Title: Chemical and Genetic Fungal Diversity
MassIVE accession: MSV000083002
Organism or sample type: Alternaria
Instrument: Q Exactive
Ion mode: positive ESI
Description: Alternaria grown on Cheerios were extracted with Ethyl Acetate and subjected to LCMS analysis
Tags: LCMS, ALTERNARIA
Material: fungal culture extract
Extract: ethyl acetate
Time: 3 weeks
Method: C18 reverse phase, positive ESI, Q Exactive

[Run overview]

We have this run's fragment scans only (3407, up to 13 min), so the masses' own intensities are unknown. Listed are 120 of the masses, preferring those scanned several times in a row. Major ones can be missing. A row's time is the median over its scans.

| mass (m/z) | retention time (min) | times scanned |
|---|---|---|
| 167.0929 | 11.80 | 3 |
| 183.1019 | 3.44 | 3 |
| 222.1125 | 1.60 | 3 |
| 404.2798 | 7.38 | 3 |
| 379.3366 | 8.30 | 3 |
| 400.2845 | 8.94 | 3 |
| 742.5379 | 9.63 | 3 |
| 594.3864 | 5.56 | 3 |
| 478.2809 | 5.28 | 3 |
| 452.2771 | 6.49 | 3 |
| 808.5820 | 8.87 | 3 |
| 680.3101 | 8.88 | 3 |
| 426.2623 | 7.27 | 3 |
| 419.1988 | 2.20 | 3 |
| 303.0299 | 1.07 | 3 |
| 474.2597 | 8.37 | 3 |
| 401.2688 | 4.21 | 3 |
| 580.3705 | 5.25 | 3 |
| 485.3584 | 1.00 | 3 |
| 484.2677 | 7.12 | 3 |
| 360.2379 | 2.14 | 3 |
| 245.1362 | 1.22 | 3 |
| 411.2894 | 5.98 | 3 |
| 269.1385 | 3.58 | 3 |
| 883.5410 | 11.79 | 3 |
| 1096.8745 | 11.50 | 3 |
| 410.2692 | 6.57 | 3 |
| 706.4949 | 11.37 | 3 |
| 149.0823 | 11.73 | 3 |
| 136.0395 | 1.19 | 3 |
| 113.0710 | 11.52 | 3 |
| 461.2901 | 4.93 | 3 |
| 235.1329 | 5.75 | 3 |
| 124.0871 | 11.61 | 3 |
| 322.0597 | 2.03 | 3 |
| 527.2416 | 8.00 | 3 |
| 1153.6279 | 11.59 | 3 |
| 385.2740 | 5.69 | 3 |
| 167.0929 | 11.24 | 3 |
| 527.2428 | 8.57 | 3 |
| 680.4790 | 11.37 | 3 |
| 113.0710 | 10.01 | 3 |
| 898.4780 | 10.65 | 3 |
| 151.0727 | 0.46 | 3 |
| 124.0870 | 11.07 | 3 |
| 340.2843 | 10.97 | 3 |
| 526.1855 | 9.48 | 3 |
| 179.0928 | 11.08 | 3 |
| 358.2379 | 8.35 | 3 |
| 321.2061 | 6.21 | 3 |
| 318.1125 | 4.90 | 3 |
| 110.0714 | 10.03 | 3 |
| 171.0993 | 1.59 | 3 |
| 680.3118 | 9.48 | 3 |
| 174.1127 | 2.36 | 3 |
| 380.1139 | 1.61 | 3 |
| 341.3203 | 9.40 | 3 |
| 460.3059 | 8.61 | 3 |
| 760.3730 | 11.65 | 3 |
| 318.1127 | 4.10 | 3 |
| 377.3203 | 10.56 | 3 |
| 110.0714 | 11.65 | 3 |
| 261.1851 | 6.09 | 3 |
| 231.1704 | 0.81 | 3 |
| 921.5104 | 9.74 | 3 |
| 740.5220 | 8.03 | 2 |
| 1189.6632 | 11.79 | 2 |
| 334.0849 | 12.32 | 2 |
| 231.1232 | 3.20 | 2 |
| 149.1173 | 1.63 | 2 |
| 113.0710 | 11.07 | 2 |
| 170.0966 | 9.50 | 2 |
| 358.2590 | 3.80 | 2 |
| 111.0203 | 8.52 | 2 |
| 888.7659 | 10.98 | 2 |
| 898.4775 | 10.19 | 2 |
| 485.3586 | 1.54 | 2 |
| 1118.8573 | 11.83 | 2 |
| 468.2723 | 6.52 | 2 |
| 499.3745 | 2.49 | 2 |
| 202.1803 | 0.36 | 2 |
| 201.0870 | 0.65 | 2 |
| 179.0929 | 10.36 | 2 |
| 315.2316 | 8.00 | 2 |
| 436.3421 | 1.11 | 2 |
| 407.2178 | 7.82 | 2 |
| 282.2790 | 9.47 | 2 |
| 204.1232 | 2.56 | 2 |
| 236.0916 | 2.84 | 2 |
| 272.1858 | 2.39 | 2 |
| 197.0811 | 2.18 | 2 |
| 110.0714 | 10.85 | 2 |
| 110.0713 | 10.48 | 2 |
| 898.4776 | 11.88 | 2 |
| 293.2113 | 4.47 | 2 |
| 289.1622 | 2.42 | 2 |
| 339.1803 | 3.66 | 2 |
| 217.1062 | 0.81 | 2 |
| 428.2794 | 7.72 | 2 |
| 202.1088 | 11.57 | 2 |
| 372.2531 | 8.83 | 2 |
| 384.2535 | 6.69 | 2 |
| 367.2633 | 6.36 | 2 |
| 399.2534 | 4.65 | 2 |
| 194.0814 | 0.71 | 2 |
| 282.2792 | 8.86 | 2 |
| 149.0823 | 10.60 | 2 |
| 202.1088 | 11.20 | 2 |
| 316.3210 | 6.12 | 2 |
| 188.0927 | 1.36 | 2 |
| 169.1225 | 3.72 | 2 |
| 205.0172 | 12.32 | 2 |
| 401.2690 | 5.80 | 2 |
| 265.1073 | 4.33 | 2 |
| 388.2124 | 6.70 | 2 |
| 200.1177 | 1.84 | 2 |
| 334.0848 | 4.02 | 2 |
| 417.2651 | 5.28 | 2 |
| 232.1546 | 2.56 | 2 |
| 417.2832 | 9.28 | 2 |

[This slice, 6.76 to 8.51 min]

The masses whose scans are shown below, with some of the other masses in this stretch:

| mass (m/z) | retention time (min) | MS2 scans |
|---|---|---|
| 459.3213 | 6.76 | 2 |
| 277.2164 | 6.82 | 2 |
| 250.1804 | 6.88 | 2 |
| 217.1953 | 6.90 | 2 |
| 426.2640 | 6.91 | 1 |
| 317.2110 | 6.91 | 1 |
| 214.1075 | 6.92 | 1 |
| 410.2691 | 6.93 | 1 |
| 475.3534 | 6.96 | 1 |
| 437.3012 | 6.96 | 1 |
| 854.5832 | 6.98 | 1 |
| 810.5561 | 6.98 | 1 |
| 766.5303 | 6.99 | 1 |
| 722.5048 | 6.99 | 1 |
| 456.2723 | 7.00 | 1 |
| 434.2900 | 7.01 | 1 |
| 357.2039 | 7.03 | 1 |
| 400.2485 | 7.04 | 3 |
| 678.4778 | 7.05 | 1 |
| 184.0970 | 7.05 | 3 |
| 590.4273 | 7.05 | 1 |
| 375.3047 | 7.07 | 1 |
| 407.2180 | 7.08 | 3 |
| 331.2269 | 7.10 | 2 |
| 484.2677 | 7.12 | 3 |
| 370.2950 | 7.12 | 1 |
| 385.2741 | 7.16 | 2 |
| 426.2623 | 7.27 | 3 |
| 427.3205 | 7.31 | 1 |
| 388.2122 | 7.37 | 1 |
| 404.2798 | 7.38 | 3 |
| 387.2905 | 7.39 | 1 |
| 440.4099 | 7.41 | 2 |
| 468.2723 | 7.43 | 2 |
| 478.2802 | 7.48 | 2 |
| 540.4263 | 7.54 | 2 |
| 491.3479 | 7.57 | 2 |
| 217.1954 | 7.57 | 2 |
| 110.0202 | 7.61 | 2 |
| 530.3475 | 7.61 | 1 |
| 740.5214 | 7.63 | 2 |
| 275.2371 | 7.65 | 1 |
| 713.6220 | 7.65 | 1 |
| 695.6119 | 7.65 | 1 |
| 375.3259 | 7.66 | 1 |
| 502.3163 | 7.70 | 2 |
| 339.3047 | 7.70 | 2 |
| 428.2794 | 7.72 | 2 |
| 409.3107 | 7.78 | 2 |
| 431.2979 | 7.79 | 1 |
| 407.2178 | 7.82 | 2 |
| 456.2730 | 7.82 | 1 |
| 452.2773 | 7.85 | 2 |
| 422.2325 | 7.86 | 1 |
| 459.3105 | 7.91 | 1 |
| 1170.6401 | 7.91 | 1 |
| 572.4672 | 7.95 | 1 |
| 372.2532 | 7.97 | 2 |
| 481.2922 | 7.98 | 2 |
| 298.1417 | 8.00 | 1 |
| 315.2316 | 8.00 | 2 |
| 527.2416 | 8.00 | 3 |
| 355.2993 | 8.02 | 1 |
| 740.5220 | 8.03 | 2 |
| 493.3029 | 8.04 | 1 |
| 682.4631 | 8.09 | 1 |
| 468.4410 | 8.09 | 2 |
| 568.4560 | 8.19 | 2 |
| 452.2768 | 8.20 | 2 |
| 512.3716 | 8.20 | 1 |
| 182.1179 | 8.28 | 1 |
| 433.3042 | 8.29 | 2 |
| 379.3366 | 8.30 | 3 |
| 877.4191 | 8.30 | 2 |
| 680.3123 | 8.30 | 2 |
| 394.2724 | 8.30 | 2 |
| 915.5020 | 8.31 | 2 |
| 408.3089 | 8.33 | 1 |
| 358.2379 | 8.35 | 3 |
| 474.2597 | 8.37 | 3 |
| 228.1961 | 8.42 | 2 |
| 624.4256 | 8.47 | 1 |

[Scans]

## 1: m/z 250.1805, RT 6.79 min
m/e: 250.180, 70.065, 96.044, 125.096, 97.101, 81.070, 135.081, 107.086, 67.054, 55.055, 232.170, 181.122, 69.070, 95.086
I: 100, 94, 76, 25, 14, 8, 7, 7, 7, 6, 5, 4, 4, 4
[M+H]+ of C15H23NO2; best candidate, uncertain: 1-(2,3-dihydro-1H-pyrrol-1-yl)-2-methyldec-8-ene-1,3-dione, CC=CCCCCC(=O)C(C)C(=O)N1C=CCC1. Likely class: Organooxygen compounds.
Assigned peaks:
  55.055 = C4H7+ (loss of C11H17NO2)
  67.054 = C5H7+ (loss of C10H17NO2)
  69.070 = C5H9+ (loss of C10H15NO2)
  70.065 = C4H8N+ (loss of C11H16O2)
  81.070 = C6H9+ (loss of C9H15NO2)
  95.086 = C7H11+ (loss of C8H13NO2)
  96.044 = C5H6NO+ (loss of C10H18O)
  97.101 = C7H13+ (loss of C8H11NO2)
  107.086 = C8H11+ (loss of C7H13NO2)
  125.096 = C8H13O+ (loss of C7H11NO)
  135.081 = C9H11O+ (loss of C6H13NO)
  181.122 = C11H17O2+ (loss of C4H7N)
  232.170 = C15H22NO+ (loss of H2O)
  250.180 = C15H24NO2+ (precursor)
Possible structures for C15H23NO2 [M+H]+ (probability):
  1-(2,3-dihydro-1H-pyrrol-1-yl)-2-methyldec-8-ene-1,3-dione, CC=CCCCCC(=O)C(C)C(=O)N1C=CCC1, p=0.51
  something else, p=0.49

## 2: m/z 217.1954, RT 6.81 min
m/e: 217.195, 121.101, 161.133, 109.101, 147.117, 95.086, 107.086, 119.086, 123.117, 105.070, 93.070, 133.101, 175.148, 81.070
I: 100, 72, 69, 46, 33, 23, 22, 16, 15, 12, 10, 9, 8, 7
Composition C16H25+; not identified further.
Assigned peaks:
  81.070 = C6H9+ (loss of C10H16)
  93.070 = C7H9+ (loss of C9H16)
  95.086 = C7H11+ (loss of C9H14)
  105.070 = C8H9+ (loss of C8H16)
  107.086 = C8H11+ (loss of C8H14)
  109.101 = C8H13+ (loss of C8H12)
  119.086 = C9H11+ (loss of C7H14)
  121.101 = C9H13+ (loss of C7H12)
  123.117 = C9H15+ (loss of C7H10)
  133.101 = C10H13+ (loss of C6H12)
  147.117 = C11H15+ (loss of C5H10)
  161.133 = C12H17+ (loss of C4H8)
  175.148 = C13H19+ (loss of C3H6)
  217.195 = C16H25+ (precursor)

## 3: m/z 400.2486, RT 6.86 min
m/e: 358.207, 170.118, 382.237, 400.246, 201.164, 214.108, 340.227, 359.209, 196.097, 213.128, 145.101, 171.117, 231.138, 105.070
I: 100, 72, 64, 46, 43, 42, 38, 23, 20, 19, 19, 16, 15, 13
Composition C24H34NO4+; not identified further.
Assigned peaks:
  105.070 = C8H9+
  145.101 = C11H13+
  170.118 = C9H16NO2+
  171.117 = C13H15+
  196.097 = C10H14NO3+
  201.164 = C15H21+ (loss of C9H13NO4)
  213.128 = C15H17O+ (loss of C9H17NO3)
  214.108 = C10H16NO4+ (loss of C14H18)
  231.138 = C15H19O2+ (loss of C9H15NO2)
  340.227 = C22H30NO2+ (loss of C2H4O2)
  382.237 = C24H32NO3+ (loss of H2O)
  400.246 = C24H34NO4+ (precursor)

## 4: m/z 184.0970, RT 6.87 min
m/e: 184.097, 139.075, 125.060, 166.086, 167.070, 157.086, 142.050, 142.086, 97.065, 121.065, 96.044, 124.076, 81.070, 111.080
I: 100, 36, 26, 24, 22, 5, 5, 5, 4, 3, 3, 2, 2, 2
Likely formula C9H13NO3 ([M+H]+, ion C9H14NO3+).
Assigned peaks:
  81.070 = C6H9+ (loss of C3H5NO3)
  96.044 = C5H6NO+ (loss of C4H8O2)
  97.065 = C6H9O+ (loss of C3H5NO2)
  111.080 = C7H11O+ (loss of C2H3NO2)
  121.065 = C8H9O+ (loss of CH5NO2)
  124.076 = C7H10NO+ (loss of C2H4O2)
  125.060 = C7H9O2+ (loss of C2H5NO)
  139.075 = C8H11O2+ (loss of CH3NO)
  142.050 = C6H8NO3+ (loss of C3H6)
  142.086 = C7H12NO2+ (loss of C2H2O)
  157.086 = C8H13O3+ (loss of HCN)
  166.086 = C9H12NO2+ (loss of H2O)
  167.070 = C9H11O3+ (loss of NH3)
  184.097 = C9H14NO3+ (precursor)
Possible structures for C9H13NO3 [M+H]+ (probability):
  3-Aipta, CC(=O)C1=C(O)C(C(C)C)NC1=O, p=0.15
  something else, p=0.85

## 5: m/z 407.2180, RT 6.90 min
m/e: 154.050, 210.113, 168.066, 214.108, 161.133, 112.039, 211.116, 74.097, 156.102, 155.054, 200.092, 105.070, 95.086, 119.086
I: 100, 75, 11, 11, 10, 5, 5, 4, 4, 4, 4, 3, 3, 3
Ranked ion formulas (unconfirmed): C21H31N2O6+, score 0.56. Assuming C21H31N2O6+: fragment formulas: 214.108 C10H16NO4+, 210.113 C11H16NO3+, 168.066 C8H10NO3+, 161.133 C12H17+, 156.102 C8H14NO2+, 154.050 C7H8NO3+, 112.039 C5H6NO2+, 74.097 C4H12N+.

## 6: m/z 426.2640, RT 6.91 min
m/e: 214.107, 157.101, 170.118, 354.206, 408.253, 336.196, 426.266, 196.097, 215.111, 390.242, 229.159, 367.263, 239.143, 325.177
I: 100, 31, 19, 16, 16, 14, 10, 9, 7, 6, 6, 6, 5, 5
Level 3: related to the [M+H]+ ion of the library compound, CCC(C)c1c(O)c(C(=O)C2C3C(C)CC(C)CC3C=CC2C2(C)OC2C)c(O)n1C, with -H4 (-4.0313 Da). So [M+H]+ of C26H35NO4. Probably four fewer hydrogens (two more double bonds or rings); the site is not known. The link is tentative.
Assigned peaks:
  157.101 = C12H13+
  170.118 = C9H16NO2+
  196.097 = C10H14NO3+
  214.107 = C10H16NO4+
  239.143 = C17H19O+ (loss of C9H17NO3)
  336.196 = C22H26NO2+ (loss of C4H10O2)
  354.206 = C22H28NO3+ (loss of C4H8O)
  390.242 = C26H32NO2+ (loss of 2 H2O)
  408.253 = C26H34NO3+ (loss of H2O)
  426.266 = C26H36NO4+ (precursor)

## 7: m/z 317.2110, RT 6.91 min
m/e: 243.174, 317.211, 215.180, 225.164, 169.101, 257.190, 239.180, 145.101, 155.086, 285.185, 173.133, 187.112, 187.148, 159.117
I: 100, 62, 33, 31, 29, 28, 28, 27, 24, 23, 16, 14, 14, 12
Tentative composition C20H29O3+. A better scan would help confirm this.
Assigned peaks:
  145.101 = C11H13+ (loss of C9H16O3)
  155.086 = C12H11+ (loss of C8H18O3)
  159.117 = C12H15+ (loss of C8H14O3)
  169.101 = C13H13+ (loss of C7H16O3)
  173.133 = C13H17+ (loss of C7H12O3)
  187.112 = C13H15O+ (loss of C7H14O2)
  187.148 = C14H19+ (loss of C6H10O3)
  215.180 = C16H23+ (loss of C4H6O3)
  225.164 = C17H21+ (loss of C3H8O3)
  239.180 = C18H23+ (loss of C2H6O3)
  243.174 = C17H23O+ (loss of C3H6O2)
  257.190 = C18H25O+ (loss of C2H4O2)
  285.185 = C19H25O2+ (loss of CH4O)
  317.211 = C20H29O3+ (precursor)

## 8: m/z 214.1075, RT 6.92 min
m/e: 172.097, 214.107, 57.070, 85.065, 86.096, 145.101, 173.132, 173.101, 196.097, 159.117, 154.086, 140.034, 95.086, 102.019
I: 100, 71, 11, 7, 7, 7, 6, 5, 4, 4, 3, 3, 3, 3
Likely formula C10H15NO4 ([M+H]+, ion C10H16NO4+).
Assigned peaks:
  57.070 = C4H9+ (loss of C6H7NO4)
  85.065 = C5H9O+ (loss of C5H7NO3)
  86.096 = C5H12N+ (loss of C5H4O4)
  172.097 = C8H14NO3+ (loss of C2H2O)
  196.097 = C10H14NO3+ (loss of H2O)
  214.107 = C10H16NO4+ (precursor)

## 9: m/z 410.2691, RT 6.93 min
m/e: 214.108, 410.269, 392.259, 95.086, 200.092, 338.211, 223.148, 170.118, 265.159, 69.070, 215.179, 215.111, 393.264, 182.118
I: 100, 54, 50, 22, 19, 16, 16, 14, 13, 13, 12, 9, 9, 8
Composition C26H36NO3+; not identified further. May be an in-source fragment.
Assigned peaks:
  69.070 = C5H9+
  95.086 = C7H11+
  170.118 = C9H16NO2+
  182.118 = C10H16NO2+
  215.179 = C16H23+ (loss of C10H13NO3)
  223.148 = C17H19+ (loss of C9H17NO3)
  265.159 = C19H21O+ (loss of C7H15NO2)
  338.211 = C22H28NO2+ (loss of C4H8O)
  392.259 = C26H34NO2+ (loss of H2O)
  410.269 = C26H36NO3+ (precursor)

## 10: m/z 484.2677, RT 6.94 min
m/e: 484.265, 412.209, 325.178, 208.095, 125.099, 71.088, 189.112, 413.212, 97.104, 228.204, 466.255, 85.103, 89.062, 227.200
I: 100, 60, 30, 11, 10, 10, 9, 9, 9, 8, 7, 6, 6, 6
Ranked ion formulas (unconfirmed): C21H43NO9P+, score 0.72. If right, neutral C21H42NO9P, [M+H]+. Assuming C21H43NO9P+: peaks explained: 466.255 C21H41NO8P+, 412.209 C17H35NO8P+, 325.178 C14H30O6P+, 227.200 C14H27O2+, 189.112 C9H17O4+.

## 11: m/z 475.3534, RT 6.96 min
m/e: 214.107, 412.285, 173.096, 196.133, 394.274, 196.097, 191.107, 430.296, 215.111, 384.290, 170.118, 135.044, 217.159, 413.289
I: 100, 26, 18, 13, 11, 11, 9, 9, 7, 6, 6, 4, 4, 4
Ranked ion formulas (unconfirmed): C28H47N2O4+, score 0.68. If right, neutral C28H46N2O4, [M+H]+. Assuming C28H47N2O4+: assigned product ions: 430.296 C26H40NO4+, 412.285 C26H38NO3+, 394.274 C26H36NO2+, 384.290 C25H38NO2+, 217.159 C15H21O+, 214.107 C10H16NO4+, 196.133 C11H18NO2+, 196.097 C10H14NO3+, 191.107 C12H15O2+, 173.096 C12H13O+, 170.118 C9H16NO2+, 135.044 C8H7O2+.

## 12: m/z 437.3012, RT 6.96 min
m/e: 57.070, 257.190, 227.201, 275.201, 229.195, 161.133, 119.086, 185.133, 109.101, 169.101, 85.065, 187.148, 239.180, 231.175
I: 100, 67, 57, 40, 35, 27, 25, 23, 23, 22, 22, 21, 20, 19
Likely formula C24H37NO5 ([M+NH4]+, ion C24H41N2O5+).
Assigned peaks:
  57.070 = C4H9+
  85.065 = C5H9O+
  109.101 = C8H13+
  119.086 = C9H11+
  161.133 = C12H17+
  169.101 = C13H13+
  185.133 = C14H17+
  187.148 = C14H19+
  227.201 = C14H27O2+
  229.195 = C17H25+
  231.175 = C16H23O+
  239.180 = C18H23+
  257.190 = C18H25O+ (loss of C6H16N2O4)
  275.201 = C18H27O2+ (loss of C6H14N2O3)

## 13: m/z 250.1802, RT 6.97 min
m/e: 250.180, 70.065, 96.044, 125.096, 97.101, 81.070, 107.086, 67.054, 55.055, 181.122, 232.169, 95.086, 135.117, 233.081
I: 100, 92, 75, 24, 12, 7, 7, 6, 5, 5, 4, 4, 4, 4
[M+H]+ of C15H23NO2; best candidate, uncertain: 1-(2,3-dihydro-1H-pyrrol-1-yl)-2-methyldec-8-ene-1,3-dione, CC=CCCCCC(=O)C(C)C(=O)N1C=CCC1.
Assigned peaks:
  55.055 = C4H7+ (loss of C11H17NO2)
  67.054 = C5H7+ (loss of C10H17NO2)
  70.065 = C4H8N+ (loss of C11H16O2)
  81.070 = C6H9+ (loss of C9H15NO2)
  95.086 = C7H11+ (loss of C8H13NO2)
  96.044 = C5H6NO+ (loss of C10H18O)
  97.101 = C7H13+ (loss of C8H11NO2)
  107.086 = C8H11+ (loss of C7H13NO2)
  125.096 = C8H13O+ (loss of C7H11NO)
  135.117 = C10H15+ (loss of C5H9NO2)
  181.122 = C11H17O2+ (loss of C4H7N)
  232.169 = C15H22NO+ (loss of H2O)
  250.180 = C15H24NO2+ (precursor)
Possible structures for C15H23NO2 [M+H]+ (probability):
  1-(2,3-dihydro-1H-pyrrol-1-yl)-2-methyldec-8-ene-1,3-dione, CC=CCCCCC(=O)C(C)C(=O)N1C=CCC1, p=0.51
  something else, p=0.49

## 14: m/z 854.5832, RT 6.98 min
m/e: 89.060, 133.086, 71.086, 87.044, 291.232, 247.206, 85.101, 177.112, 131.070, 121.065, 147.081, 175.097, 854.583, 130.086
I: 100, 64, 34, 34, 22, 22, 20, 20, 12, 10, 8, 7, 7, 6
Tentatively CCCCCCCCCc1ccc(OCCOCCOCCOCCOCCOCCOCCOCCOCCOCCOCCOCCOCCOCCO)cc1 or a related isomer (C43H80O15, [M+NH4]+).
Assigned peaks:
  71.086 = C5H11+
  85.101 = C6H13+
  87.044 = C4H7O2+
  89.060 = C4H9O2+
  121.065 = C8H9O+
  131.070 = C6H11O3+
  133.086 = C6H13O3+
  147.081 = C10H11O+
  175.097 = C8H15O4+
  177.112 = C8H17O4+
  247.206 = C17H27O+
  291.232 = C19H31O2+
  854.583 = C43H84NO15+ (precursor)
Possible structures for C43H80O15 [M+NH4]+ (probability):
  CCCCCCCCCc1ccc(OCCOCCOCCOCCOCCOCCOCCOCCOCCOCCOCCOCCOCCOCCO)cc1, p=0.33
  CCC(C)CCC(CC)c1ccc(OCCOCCOCCOCCOCCOCCOCCOCCOCCOCCOCCOCCOCCOCCO)cc1, p=0.06
  CCCCCCC(C)(C)c1ccc(OCCOCCOCCOCCOCCOCCOCCOCCOCCOCCOCCOCCOCCOCCO)cc1, p=0.04
  something else, p=0.57

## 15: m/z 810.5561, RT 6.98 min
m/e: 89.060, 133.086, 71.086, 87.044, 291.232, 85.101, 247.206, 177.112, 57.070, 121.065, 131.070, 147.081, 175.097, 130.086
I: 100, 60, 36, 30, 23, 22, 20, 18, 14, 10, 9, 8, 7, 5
Tentatively CCCCCCCCCc1ccc(OCCOCCOCCOCCOCCOCCOCCOCCOCCOCCOCCOCCOCCO)cc1 or a related isomer (C41H76O14, [M+NH4]+).
Assigned peaks:
  57.070 = C4H9+
  71.086 = C5H11+
  85.101 = C6H13+
  87.044 = C4H7O2+
  89.060 = C4H9O2+
  121.065 = C8H9O+
  131.070 = C6H11O3+
  133.086 = C6H13O3+
  147.081 = C10H11O+
  175.097 = C8H15O4+
  177.112 = C8H17O4+
  247.206 = C17H27O+
  291.232 = C19H31O2+
Possible structures for C41H76O14 [M+NH4]+ (probability):
  CCCCCCCCCc1ccc(OCCOCCOCCOCCOCCOCCOCCOCCOCCOCCOCCOCCOCCO)cc1, p=0.23
  CCCCCCC(C)(C)c1ccc(OCCOCCOCCOCCOCCOCCOCCOCCOCCOCCOCCOCCOCCO)cc1, p=0.05
  CCC(C)CCC(CC)c1ccc(OCCOCCOCCOCCOCCOCCOCCOCCOCCOCCOCCOCCOCCO)cc1, p=0.05
  CCCCCC(C)(CC)c1ccc(OCCOCCOCCOCCOCCOCCOCCOCCOCCOCCOCCOCCOCCO)cc1, p=0.03
  something else, p=0.64

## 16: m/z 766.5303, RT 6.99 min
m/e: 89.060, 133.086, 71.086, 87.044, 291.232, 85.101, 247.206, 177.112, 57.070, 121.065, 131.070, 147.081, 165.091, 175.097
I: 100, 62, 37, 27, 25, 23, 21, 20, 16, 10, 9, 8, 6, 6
Tentatively CCCCCCCCCc1ccc(OCCOCCOCCOCCOCCOCCOCCOCCOCCOCCOCCOCCO)cc1 or a related isomer (C39H72O13, [M+NH4]+).
Assigned peaks:
  57.070 = C4H9+
  71.086 = C5H11+
  85.101 = C6H13+
  87.044 = C4H7O2+
  89.060 = C4H9O2+
  121.065 = C8H9O+
  131.070 = C6H11O3+
  133.086 = C6H13O3+
  147.081 = C10H11O+
  165.091 = C10H13O2+
  175.097 = C8H15O4+
  177.112 = C8H17O4+
  247.206 = C17H27O+
  291.232 = C19H31O2+
Possible structures for C39H72O13 [M+NH4]+ (probability):
  CCCCCCCCCc1ccc(OCCOCCOCCOCCOCCOCCOCCOCCOCCOCCOCCOCCO)cc1, p=0.33
  CCCCCCC(C)(C)c1ccc(OCCOCCOCCOCCOCCOCCOCCOCCOCCOCCOCCOCCO)cc1, p=0.04
  something else, p=0.63

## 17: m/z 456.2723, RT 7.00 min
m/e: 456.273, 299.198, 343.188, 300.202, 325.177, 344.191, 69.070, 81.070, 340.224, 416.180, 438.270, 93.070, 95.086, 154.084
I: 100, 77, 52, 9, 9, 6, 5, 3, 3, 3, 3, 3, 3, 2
Tentative composition C25H39NNaO5+. Another ion of the same compound would help confirm this.
Assigned peaks:
  69.070 = C5H9+
  81.070 = C6H9+
  299.198 = C18H28NaO2+ (loss of C7H11NO3)
  325.177 = C19H26NaO3+ (loss of C6H13NO2)
  340.224 = C20H31NNaO2+ (loss of C5H8O3)
  343.188 = C19H28NaO4+ (loss of C6H11NO)
  456.273 = C25H39NNaO5+ (precursor)

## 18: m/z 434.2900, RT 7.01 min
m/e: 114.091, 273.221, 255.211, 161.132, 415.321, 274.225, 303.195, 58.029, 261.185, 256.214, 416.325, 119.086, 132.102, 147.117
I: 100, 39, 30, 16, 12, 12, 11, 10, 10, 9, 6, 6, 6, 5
Tentative composition C25H40NO5+.
Assigned peaks:
  58.029 = C2H4NO+
  114.091 = C6H12NO+
  119.086 = C9H11+
  132.102 = C6H14NO2+
  147.117 = C11H15+
  161.132 = C12H17+
  255.211 = C19H27+ (loss of C6H13NO5)
  261.185 = C17H25O2+ (loss of C8H15NO3)
  273.221 = C19H29O+ (loss of C6H11NO4)
  303.195 = C19H27O3+ (loss of C6H13NO2)

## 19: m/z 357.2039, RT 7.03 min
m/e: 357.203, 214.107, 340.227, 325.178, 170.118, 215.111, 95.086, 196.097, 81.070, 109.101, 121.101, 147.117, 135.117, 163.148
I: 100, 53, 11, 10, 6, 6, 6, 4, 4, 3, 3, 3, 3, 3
Composition C20H30NaO4+; not identified further. Another ion of the same compound would help confirm this.

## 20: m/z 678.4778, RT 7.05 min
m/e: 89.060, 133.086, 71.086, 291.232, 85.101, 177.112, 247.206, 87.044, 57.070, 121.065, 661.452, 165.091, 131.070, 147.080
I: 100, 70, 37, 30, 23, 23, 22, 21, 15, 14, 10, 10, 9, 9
Tentatively CCCCCCCCCc1ccc(OCCOCCOCCOCCOCCOCCOCCOCCOCCOCCO)cc1 or a related isomer (C35H64O11, [M+NH4]+). Likely class: Phenol ethers.
Assigned peaks:
  57.070 = C4H9+
  71.086 = C5H11+
  85.101 = C6H13+
  87.044 = C4H7O2+
  89.060 = C4H9O2+
  121.065 = C8H9O+
  131.070 = C6H11O3+
  133.086 = C6H13O3+
  147.080 = C10H11O+
  165.091 = C10H13O2+
  177.112 = C8H17O4+
  247.206 = C17H27O+
  291.232 = C19H31O2+
  661.452 = C35H65O11+ (loss of NH3)
Possible structures for C35H64O11 [M+NH4]+ (probability):
  CCCCCCCCCc1ccc(OCCOCCOCCOCCOCCOCCOCCOCCOCCOCCO)cc1, p=0.18
  CCCCCCC(C)(C)c1ccc(OCCOCCOCCOCCOCCOCCOCCOCCOCCOCCO)cc1, p=0.14
  CC(C)CC(C)CC(C)c1ccc(OCCOCCOCCOCCOCCOCCOCCOCCOCCOCCO)cc1, p=0.06
  something else, p=0.62

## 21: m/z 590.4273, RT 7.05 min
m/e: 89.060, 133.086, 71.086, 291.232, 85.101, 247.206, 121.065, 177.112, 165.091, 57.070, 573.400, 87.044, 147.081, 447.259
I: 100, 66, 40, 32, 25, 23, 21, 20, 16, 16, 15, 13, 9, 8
Tentatively CCCCCCCCCc1ccc(OCCOCCOCCOCCOCCOCCOCCOCCO)cc1 or a related isomer (C31H56O9, [M+NH4]+). Likely class: Phenol ethers.
Assigned peaks:
  57.070 = C4H9+
  71.086 = C5H11+
  85.101 = C6H13+
  87.044 = C4H7O2+
  121.065 = C8H9O+
  147.081 = C10H11O+
  165.091 = C10H13O2+
  247.206 = C17H27O+
  291.232 = C19H31O2+
  447.259 = C22H39O9+ (loss of C9H21N)
  573.400 = C31H57O9+ (loss of NH3)
Possible structures for C31H56O9 [M+NH4]+ (probability):
  CCCCCCCCCc1ccc(OCCOCCOCCOCCOCCOCCOCCOCCO)cc1, p=0.30
  CCCCCCC(C)(C)c1ccc(OCCOCCOCCOCCOCCOCCOCCOCCO)cc1, p=0.20
  something else, p=0.50

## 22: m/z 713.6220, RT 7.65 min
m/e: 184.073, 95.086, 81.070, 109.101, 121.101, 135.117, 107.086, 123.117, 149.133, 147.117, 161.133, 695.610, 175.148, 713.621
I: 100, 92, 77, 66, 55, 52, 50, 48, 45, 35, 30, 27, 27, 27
Neutral losses: H2O to 695.610. Fragments with one fitting formula: 161.133 C12H17+, 149.133 C11H17+, 147.117 C11H15+, 135.117 C10H15+, 123.117 C9H15+, 121.101 C9H13+, 109.101 C8H13+, 107.086 C8H11+, 95.086 C7H11+, 81.070 C6H9+.

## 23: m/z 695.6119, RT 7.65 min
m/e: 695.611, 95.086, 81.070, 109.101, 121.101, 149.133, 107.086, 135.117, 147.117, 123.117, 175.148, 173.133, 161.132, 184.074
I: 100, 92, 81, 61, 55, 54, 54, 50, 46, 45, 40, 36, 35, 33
Ranked ion formulas (unconfirmed): C50H79O+, score 0.56; C42H83N2O3S+, score 0.24; C43H84O4P+, score 0.10. If right, neutral C50H78O, [M+H]+. Assuming C50H79O+: peaks explained: 175.148 C13H19+, 173.133 C13H17+, 161.132 C12H17+, 149.133 C11H17+, 147.117 C11H15+, 135.117 C10H15+, 123.117 C9H15+, 121.101 C9H13+, 109.101 C8H13+, 107.086 C8H11+, 95.086 C7H11+, 81.070 C6H9+.

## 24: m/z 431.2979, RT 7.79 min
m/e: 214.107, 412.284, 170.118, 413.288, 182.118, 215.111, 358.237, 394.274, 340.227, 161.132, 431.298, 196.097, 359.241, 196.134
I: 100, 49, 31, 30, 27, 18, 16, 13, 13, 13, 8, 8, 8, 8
[M+H]+ of C26H39NO4; best candidate, uncertain: CCC(C)c1c(O)c(C(=O)C2C3C(C)CC(C)CC3C=CC2C2(C)OC2C)c(O)n1C. The selected precursor is its M+1 isotope peak.

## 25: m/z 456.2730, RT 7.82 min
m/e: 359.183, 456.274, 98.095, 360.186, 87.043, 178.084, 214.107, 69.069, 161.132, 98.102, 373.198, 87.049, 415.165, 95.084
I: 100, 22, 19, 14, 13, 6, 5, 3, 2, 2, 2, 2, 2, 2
Ranked ion formulas (unconfirmed): C20H43NO8P+, score 0.25.

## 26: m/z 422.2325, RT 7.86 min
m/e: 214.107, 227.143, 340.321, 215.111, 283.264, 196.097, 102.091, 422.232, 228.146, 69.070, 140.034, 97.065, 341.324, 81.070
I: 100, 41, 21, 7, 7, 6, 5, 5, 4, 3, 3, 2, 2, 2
Ranked ion formulas (unconfirmed): C26H32NO4+, score 0.73. If right, neutral C26H31NO4, [M+H]+. Assuming C26H32NO4+: fragments: 227.143 C16H19O+, 214.107 C10H16NO4+, 196.097 C10H14NO3+, 102.091 C5H12NO+.

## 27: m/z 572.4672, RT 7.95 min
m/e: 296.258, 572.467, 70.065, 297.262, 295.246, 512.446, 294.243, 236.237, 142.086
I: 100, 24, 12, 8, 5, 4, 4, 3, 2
Ranked ion formulas (unconfirmed): C36H62NO4+, score 0.87. Assuming C36H62NO4+: assigned ions: 512.446 C34H58NO2+, 296.258 C18H34NO2+, 294.243 C18H32NO2+.

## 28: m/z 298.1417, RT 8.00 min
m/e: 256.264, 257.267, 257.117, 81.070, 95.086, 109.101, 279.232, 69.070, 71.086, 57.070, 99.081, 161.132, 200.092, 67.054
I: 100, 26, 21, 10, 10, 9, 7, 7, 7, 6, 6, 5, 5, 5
Fragments with one fitting formula: 161.132 C12H17+, 109.101 C8H13+, 99.081 C6H11O+, 95.086 C7H11+, 81.070 C6H9+, 71.086 C5H11+, 69.070 C5H9+, 67.054 C5H7+, 57.070 C4H9+.

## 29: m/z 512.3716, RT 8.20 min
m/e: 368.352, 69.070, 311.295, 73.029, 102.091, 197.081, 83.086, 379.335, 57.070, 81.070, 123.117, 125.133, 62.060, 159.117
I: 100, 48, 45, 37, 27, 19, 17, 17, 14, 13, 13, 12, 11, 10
Tentative composition C32H50NO4+. A better scan would help confirm this.
Assigned peaks:
  57.070 = C4H9+
  62.060 = C2H8NO+
  69.070 = C5H9+
  73.029 = C3H5O2+
  81.070 = C6H9+
  83.086 = C6H11+
  102.091 = C5H12NO+
  123.117 = C9H15+
  125.133 = C9H17+
  159.117 = C12H15+
  197.081 = C10H13O4+
  311.295 = C20H39O2+
  379.335 = C28H43+ (loss of C4H7NO4)
Possible structures for C32H49NO4 [M+H]+ (probability):
  1-(ergostan-3beta-yl)-aspartate, CC(C)C(C)C=CC(C)C1CCC2C3=CC=C4CC(OC(=O)C(N)CC(=O)O)CCC4(C)C3CCC21C, p=0.18
  something else, p=0.82

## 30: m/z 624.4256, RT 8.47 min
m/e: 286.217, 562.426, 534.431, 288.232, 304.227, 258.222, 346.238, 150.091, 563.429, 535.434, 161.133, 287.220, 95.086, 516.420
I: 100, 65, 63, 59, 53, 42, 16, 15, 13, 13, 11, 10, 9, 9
Tentative composition C38H58NO6+.
Assigned peaks:
  95.086 = C7H11+
  150.091 = C9H12NO+
  161.133 = C12H17+
  258.222 = C18H28N+
  286.217 = C19H28NO+
  288.232 = C19H30NO+
  304.227 = C19H30NO2+
  346.238 = C21H32NO3+
  516.420 = C36H54NO+ (loss of C2H4O5)
  534.431 = C36H56NO2+ (loss of C2H2O4)
  562.426 = C37H56NO3+ (loss of CH2O3)

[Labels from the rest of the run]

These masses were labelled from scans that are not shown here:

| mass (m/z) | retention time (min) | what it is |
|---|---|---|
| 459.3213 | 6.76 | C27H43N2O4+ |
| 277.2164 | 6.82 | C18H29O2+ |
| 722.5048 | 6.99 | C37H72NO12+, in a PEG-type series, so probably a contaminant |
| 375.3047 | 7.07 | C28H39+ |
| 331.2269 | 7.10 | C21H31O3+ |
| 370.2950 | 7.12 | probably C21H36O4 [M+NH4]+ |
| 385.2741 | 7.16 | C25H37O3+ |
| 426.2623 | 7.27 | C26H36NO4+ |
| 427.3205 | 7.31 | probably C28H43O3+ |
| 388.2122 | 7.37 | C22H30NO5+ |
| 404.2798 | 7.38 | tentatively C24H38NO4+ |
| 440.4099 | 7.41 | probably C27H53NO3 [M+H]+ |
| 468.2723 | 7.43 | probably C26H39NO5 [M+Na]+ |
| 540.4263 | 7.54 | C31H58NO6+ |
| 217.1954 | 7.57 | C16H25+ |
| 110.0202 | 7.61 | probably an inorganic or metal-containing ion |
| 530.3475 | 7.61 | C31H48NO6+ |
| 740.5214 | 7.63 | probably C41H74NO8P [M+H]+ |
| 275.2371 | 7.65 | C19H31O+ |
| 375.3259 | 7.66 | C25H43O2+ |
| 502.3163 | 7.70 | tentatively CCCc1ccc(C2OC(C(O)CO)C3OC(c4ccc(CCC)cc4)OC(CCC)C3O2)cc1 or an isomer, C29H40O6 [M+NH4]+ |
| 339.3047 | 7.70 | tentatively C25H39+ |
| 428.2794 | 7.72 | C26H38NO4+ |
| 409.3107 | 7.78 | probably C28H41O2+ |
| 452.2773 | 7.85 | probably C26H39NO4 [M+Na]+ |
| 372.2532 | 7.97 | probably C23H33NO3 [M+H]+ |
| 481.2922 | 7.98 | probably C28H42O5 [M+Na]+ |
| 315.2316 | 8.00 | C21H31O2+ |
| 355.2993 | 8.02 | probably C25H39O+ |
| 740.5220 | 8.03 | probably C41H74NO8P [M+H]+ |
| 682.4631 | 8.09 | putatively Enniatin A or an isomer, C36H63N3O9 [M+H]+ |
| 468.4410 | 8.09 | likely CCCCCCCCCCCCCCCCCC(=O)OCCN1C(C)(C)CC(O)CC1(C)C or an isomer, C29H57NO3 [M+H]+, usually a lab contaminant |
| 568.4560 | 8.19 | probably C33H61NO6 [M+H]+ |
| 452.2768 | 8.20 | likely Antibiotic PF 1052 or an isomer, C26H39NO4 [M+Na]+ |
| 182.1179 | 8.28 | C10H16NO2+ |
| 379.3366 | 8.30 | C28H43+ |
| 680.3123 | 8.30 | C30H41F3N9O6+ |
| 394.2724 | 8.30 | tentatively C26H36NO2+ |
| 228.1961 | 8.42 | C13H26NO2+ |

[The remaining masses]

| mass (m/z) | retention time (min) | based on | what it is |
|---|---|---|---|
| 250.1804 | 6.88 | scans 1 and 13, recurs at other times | tentatively 1-(2,3-dihydro-1H-pyrrol-1-yl)-2-methyldec-8-ene-1,3-dione, C15H23NO2 [M+H]+ (perhaps background, or a peak's tail) |
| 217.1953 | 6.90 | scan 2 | C16H25+ |
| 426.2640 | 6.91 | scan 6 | probably C26H35NO4 [M+H]+ |
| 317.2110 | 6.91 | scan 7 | tentatively C20H29O3+ |
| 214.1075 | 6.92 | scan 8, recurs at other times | probably C10H15NO4 [M+H]+ (perhaps background, or a peak's tail) |
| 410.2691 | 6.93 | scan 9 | probably C26H36NO3+ |
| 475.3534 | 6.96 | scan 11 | unknown |
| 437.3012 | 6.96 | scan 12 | probably C24H37NO5 [M+NH4]+ |
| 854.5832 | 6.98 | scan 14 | tentatively CCCCCCCCCc1ccc(OCCOCCOCCOCCOCCOCCOCCOCCOCCOCCOCCOCCOCCOCCO)cc1 or an isomer, C43H80O15 [M+NH4]+, usually a lab contaminant |
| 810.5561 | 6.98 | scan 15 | tentatively CCCCCCCCCc1ccc(OCCOCCOCCOCCOCCOCCOCCOCCOCCOCCOCCOCCOCCO)cc1 or an isomer, C41H76O14 [M+NH4]+, usually a lab contaminant |
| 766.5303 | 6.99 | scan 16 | tentatively CCCCCCCCCc1ccc(OCCOCCOCCOCCOCCOCCOCCOCCOCCOCCOCCOCCO)cc1 or an isomer, C39H72O13 [M+NH4]+, usually a lab contaminant |
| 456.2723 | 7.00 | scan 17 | tentatively C25H39NNaO5+ |
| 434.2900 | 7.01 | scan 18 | tentatively C25H40NO5+ |
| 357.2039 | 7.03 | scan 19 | probably C20H30NaO4+ |
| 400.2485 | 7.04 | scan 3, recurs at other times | C24H34NO4+ (perhaps background, or a peak's tail) |
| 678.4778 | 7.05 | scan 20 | tentatively CCCCCCCCCc1ccc(OCCOCCOCCOCCOCCOCCOCCOCCOCCOCCO)cc1 or an isomer, C35H64O11 [M+NH4]+, usually a lab contaminant |
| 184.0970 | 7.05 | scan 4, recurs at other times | probably C9H13NO3 [M+H]+ (perhaps background, or a peak's tail) |
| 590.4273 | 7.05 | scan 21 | tentatively CCCCCCCCCc1ccc(OCCOCCOCCOCCOCCOCCOCCOCCO)cc1 or an isomer, C31H56O9 [M+NH4]+, usually a lab contaminant |
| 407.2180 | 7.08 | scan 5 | unknown |
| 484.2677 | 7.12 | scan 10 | unknown |
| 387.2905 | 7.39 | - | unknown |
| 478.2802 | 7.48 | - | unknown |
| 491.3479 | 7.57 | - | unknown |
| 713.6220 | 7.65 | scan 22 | unknown |
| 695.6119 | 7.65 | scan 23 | unknown |
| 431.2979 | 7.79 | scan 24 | perhaps an isotope peak of C26H40NO4+ |
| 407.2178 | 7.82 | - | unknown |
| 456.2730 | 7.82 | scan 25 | unknown |
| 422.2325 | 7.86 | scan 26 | unknown |
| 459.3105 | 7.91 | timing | probably [M+H]+ of the molecule that gives 481.2922 (C28H42O5) |
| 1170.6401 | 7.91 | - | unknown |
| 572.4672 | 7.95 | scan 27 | unknown |
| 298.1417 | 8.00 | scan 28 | unknown |
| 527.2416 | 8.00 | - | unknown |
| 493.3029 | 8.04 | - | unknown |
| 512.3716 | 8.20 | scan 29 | tentatively C32H50NO4+ |
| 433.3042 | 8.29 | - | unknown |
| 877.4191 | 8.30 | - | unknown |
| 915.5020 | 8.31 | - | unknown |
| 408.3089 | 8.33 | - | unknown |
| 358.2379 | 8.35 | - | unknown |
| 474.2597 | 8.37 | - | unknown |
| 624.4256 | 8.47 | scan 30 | tentatively C38H58NO6+ |

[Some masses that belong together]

- At 7.98 min, 2 masses probably come from one molecule, C28H42O5: 481.2922 [M+Na]+ and 459.3105 [M+H]+.